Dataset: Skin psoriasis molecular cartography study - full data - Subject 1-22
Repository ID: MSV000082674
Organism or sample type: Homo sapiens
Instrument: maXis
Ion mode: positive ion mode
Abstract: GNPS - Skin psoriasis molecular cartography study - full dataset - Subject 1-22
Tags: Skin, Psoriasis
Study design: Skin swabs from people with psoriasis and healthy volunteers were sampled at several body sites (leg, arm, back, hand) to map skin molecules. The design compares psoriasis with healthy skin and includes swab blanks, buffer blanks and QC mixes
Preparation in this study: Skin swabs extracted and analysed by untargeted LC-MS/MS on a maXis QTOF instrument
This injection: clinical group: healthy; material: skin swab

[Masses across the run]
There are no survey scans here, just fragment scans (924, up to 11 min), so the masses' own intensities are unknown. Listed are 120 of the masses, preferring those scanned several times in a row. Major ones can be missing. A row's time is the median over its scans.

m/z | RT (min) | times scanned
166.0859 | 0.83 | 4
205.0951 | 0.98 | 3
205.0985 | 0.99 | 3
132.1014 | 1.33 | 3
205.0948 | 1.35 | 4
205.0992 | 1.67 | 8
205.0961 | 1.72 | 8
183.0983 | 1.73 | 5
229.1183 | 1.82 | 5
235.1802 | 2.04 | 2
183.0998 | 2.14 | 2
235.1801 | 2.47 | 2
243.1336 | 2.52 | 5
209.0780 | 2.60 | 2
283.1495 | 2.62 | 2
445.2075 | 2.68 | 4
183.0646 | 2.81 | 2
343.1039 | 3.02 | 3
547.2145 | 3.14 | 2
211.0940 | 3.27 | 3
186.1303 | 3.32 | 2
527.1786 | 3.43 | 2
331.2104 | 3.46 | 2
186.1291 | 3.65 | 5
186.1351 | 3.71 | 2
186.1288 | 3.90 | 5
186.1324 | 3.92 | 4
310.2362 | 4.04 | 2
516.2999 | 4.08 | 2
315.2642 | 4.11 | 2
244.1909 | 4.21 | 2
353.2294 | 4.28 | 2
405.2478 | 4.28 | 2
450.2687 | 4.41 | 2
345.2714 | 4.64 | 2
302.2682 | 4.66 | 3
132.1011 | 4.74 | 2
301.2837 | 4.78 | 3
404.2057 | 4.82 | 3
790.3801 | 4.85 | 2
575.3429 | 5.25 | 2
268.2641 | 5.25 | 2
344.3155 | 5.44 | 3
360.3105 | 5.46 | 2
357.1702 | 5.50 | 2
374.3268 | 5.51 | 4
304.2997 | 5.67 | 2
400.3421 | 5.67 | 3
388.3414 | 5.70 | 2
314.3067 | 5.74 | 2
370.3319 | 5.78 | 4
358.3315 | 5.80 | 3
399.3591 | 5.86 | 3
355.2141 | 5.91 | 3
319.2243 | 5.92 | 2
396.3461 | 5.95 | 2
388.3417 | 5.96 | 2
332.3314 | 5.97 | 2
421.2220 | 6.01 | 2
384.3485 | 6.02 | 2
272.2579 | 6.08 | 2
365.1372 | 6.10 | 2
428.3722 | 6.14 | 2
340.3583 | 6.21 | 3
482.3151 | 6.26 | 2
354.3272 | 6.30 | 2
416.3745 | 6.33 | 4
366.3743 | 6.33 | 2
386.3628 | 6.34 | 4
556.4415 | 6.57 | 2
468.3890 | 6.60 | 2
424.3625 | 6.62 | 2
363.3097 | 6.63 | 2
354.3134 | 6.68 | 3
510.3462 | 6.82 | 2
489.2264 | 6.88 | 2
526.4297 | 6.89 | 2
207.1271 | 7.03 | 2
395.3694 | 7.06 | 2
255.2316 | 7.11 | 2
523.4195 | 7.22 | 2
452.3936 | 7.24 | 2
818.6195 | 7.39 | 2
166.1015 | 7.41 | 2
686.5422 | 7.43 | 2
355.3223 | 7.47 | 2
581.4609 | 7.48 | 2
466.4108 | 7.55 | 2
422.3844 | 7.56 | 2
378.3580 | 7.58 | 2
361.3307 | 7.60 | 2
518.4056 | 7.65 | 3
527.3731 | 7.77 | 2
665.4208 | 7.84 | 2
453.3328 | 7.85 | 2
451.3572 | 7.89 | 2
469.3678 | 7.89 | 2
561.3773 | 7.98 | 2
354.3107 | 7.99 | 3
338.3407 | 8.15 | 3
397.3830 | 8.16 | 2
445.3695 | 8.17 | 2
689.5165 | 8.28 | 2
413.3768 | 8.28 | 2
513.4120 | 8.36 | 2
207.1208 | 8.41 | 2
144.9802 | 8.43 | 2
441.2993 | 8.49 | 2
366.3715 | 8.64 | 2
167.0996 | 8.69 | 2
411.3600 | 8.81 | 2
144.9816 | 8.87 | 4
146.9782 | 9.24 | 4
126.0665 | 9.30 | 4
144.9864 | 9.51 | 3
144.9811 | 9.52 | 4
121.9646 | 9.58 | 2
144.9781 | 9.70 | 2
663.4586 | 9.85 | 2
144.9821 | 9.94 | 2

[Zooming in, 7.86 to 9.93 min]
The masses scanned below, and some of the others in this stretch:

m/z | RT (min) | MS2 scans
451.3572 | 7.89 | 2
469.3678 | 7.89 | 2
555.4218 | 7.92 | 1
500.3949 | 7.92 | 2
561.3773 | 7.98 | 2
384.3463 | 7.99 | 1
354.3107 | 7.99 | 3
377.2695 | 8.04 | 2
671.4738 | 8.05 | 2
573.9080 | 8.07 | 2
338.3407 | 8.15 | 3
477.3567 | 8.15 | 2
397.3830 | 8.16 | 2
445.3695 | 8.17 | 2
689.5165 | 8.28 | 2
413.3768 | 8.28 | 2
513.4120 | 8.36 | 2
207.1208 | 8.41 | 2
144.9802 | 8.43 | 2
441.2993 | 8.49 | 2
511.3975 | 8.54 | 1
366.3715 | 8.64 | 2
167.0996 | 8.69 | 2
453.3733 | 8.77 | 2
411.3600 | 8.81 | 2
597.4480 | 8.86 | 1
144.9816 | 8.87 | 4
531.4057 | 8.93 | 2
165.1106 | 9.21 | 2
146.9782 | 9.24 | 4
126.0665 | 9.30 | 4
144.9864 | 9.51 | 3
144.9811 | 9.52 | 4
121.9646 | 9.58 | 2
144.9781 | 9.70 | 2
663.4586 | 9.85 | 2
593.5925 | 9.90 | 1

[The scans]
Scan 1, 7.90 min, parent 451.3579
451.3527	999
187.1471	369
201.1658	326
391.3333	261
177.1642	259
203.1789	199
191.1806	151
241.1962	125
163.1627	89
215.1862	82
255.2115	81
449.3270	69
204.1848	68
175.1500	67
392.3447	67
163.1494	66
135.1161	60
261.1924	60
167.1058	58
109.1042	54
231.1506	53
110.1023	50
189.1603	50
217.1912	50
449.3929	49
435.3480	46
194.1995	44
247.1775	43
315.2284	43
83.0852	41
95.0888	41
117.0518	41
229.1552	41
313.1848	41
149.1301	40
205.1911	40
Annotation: Composition C31H47O2+; not identified further.

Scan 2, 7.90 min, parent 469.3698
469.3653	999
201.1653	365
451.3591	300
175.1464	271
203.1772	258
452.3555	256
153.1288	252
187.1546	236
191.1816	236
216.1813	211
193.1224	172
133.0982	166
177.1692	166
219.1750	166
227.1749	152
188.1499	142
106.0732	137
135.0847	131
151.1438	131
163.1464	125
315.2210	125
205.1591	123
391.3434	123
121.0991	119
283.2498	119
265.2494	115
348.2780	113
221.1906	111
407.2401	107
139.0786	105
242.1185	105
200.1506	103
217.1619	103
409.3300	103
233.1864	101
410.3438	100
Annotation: Tentative composition C31H49O3+. A better scan would help confirm this. Much of the strong signal is not assigned to this ion.

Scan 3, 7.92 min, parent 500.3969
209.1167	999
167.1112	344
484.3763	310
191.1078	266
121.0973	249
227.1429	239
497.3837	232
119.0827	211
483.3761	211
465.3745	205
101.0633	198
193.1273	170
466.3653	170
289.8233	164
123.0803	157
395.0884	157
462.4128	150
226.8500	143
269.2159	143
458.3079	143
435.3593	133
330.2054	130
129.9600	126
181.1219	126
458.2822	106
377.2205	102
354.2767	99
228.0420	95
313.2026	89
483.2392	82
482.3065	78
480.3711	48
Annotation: Tentative composition C28H54NO6+. A better scan would help confirm this.

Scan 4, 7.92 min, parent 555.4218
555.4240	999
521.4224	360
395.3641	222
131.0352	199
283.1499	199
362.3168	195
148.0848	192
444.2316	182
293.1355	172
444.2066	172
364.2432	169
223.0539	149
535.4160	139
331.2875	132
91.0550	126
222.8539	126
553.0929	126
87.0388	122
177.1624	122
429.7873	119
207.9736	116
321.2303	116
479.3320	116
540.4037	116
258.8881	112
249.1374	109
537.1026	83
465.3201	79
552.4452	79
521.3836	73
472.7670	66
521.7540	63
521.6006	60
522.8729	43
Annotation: Losses from the precursor: HF to 535.4160. By mass alone: 91.0550 C7H7+. Commonly read as 91.0550 (benzyl or tropylium), though other structures fit.

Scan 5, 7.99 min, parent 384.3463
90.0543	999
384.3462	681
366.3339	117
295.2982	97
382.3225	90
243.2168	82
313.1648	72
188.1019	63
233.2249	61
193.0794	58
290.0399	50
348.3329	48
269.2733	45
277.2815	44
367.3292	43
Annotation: C23H46NO3+; most likely C23H45NO3 as [M+H]+. No structure assigned. Likely class: Carboxylic acids and derivatives.
Peaks: 90.0543 C3H8NO2+ | 295.2982 C20H39O+ | 366.3339 C23H44NO2+ | 384.3462 C23H46NO3+ precursor

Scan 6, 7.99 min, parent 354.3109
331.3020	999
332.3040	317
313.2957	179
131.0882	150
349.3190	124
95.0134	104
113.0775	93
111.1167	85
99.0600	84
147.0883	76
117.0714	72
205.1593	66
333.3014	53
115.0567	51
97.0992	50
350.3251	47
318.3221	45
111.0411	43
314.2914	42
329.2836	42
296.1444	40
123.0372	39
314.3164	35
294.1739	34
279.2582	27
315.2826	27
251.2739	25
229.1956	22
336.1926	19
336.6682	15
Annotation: By mass alone: 111.1167 C8H15+, 95.0134 C5H3O2+.

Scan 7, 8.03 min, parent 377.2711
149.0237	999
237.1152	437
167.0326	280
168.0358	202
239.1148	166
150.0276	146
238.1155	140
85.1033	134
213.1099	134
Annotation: Tentative composition C23H37O4+. A better scan would help confirm this. Much of the strong signal is not assigned to this ion.

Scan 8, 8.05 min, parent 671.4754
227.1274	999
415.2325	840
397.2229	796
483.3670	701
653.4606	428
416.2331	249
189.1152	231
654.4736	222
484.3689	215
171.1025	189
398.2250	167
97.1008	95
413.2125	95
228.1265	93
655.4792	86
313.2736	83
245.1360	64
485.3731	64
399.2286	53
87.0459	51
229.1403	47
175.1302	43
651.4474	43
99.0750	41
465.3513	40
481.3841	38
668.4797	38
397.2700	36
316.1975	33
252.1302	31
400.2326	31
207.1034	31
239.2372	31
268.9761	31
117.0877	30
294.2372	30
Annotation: Tentative composition C37H67O10+.
Peaks: 97.1008 C7H13+ | 171.1025 C9H15O3+ | 227.1274 C12H19O4+ | 313.2736 C19H37O3+ | 397.2229 C21H33O7+ | 415.2325 C21H35O8+ | 483.3670 C28H51O6+ | 653.4606 C37H65O9+ | 654.4736 C37H66O9+•

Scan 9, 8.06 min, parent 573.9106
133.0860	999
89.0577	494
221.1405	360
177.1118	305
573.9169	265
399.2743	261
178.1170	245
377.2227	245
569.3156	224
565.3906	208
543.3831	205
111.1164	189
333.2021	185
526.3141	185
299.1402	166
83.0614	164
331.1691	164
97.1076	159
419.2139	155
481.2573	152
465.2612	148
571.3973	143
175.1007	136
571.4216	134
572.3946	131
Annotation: By mass alone: 111.1164 C8H15+, 83.0614 C4H7N2+.

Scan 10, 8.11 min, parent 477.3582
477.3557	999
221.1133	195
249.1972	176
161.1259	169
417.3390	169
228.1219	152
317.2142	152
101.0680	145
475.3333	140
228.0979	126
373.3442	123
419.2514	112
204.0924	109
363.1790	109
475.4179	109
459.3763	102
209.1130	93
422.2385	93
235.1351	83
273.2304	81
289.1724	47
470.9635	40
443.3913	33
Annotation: Tentative composition C29H49O5+.

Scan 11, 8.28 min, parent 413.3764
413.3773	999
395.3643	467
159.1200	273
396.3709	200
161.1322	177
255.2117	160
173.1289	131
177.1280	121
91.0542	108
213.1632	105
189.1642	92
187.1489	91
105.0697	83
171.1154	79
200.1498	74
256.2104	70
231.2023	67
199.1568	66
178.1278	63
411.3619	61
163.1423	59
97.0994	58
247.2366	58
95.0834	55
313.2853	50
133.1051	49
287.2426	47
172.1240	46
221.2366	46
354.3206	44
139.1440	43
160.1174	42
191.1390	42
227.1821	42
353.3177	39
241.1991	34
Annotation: Composition C29H49O+; not identified further. Likely class: Steroids and steroid derivatives.
Ranked candidates: Ikshusterol, CCC(CCC(C)C1CCC2C3C(O)C=C4CC(O)CCC4(C)C3CCC12C)C(C)C as [M+H-H2O]+: 0.17 | CC(C)CCCC(C)C1CCC2C3=CC=C4CCC(O)CCC4(C)C(CCC21C)C3 as [M+H]+: 0.04 | none of these: 0.79
Peaks: 91.0542 C7H7+ | 105.0697 C8H9+ | 161.1322 C12H17+ | 171.1154 C13H15+ | 177.1280 C12H17O+ | 187.1489 C14H19+ | 189.1642 C14H21+ | 213.1632 C16H21+ | 255.2117 C19H27+ | 353.3177 C26H41+ | 395.3643 C29H47+ | 413.3773 C29H49O+ precursor

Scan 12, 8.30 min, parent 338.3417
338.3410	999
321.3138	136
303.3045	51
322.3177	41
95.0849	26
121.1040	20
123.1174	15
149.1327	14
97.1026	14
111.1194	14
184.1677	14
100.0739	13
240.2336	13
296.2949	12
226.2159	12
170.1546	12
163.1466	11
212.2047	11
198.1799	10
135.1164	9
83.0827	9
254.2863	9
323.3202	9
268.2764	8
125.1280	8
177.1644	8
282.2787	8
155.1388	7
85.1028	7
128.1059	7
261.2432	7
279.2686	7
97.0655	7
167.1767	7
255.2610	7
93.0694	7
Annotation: Composition C22H44NO+; not identified further.
Peaks: 93.0694 C7H9+ | 95.0849 C7H11+ | 97.0655 C6H9O+ | 123.1174 C9H15+ | 128.1059 C7H14NO+ | 135.1164 C10H15+ | 149.1327 C11H17+ | 170.1546 C10H20NO+ | 177.1644 C13H21+ | 226.2159 C14H28NO+ | 240.2336 C15H30NO+ | 279.2686 C19H35O+ | 282.2787 C18H36NO+ | 296.2949 C19H38NO+ | 303.3045 C22H39+ | 321.3138 C22H41O+ | 338.3410 C22H44NO+ precursor

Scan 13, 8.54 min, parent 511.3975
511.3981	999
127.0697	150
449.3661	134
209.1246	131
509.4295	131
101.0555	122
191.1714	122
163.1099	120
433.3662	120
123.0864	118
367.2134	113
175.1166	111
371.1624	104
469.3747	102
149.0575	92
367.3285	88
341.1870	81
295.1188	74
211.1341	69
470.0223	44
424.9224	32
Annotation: Tentative composition C28H56NaO6+. Another ion of the same compound would help confirm this.

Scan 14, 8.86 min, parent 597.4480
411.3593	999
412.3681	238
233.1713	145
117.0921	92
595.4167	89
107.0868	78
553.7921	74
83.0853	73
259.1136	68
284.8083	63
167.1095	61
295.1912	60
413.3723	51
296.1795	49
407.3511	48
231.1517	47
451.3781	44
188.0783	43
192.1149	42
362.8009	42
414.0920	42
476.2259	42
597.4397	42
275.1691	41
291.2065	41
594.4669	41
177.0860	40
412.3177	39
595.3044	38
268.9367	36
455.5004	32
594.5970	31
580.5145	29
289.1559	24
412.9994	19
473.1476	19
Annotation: By mass alone: 117.0921 C6H13O2+, 83.0853 C6H11+.

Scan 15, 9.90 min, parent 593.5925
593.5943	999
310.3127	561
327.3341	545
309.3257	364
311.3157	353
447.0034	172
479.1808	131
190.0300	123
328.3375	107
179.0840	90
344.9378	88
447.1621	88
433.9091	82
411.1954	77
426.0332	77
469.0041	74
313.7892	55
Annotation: Tentative composition C38H77N2O2+. A better scan would help confirm this.

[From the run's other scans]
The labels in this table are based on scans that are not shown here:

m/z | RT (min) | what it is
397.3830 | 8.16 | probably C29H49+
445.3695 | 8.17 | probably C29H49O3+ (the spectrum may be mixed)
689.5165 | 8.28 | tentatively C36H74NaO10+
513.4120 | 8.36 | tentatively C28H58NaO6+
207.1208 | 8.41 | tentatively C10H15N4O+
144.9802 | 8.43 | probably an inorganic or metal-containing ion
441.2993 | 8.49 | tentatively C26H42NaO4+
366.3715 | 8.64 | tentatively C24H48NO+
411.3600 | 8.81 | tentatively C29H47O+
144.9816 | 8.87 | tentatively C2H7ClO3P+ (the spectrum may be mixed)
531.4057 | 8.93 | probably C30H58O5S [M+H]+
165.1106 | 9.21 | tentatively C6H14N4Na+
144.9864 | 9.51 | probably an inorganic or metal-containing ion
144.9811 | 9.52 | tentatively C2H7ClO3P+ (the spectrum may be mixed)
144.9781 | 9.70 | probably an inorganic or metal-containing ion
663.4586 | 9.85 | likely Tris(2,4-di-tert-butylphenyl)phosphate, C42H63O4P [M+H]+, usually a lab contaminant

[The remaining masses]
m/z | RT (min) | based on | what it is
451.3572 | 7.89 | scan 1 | probably C31H47O2+
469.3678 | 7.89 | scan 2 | tentatively C31H49O3+ (the spectrum may be mixed)
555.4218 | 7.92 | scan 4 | unassigned
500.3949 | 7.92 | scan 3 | tentatively C28H54NO6+
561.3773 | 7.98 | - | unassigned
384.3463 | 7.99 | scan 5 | probably C23H45NO3 [M+H]+
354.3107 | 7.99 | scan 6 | unassigned
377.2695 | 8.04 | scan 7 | tentatively C23H37O4+ (the spectrum may be mixed)
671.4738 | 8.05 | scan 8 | tentatively C37H67O10+
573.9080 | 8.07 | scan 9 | unassigned
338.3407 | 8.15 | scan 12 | C22H44NO+
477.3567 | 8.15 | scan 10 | tentatively C29H49O5+
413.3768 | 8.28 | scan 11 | C29H49O+
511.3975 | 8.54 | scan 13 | tentatively C28H56NaO6+
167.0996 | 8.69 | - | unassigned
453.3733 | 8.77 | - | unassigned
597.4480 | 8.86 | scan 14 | unassigned
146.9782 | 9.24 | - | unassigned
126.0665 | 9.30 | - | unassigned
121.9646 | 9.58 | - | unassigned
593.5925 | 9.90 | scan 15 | tentatively C38H77N2O2+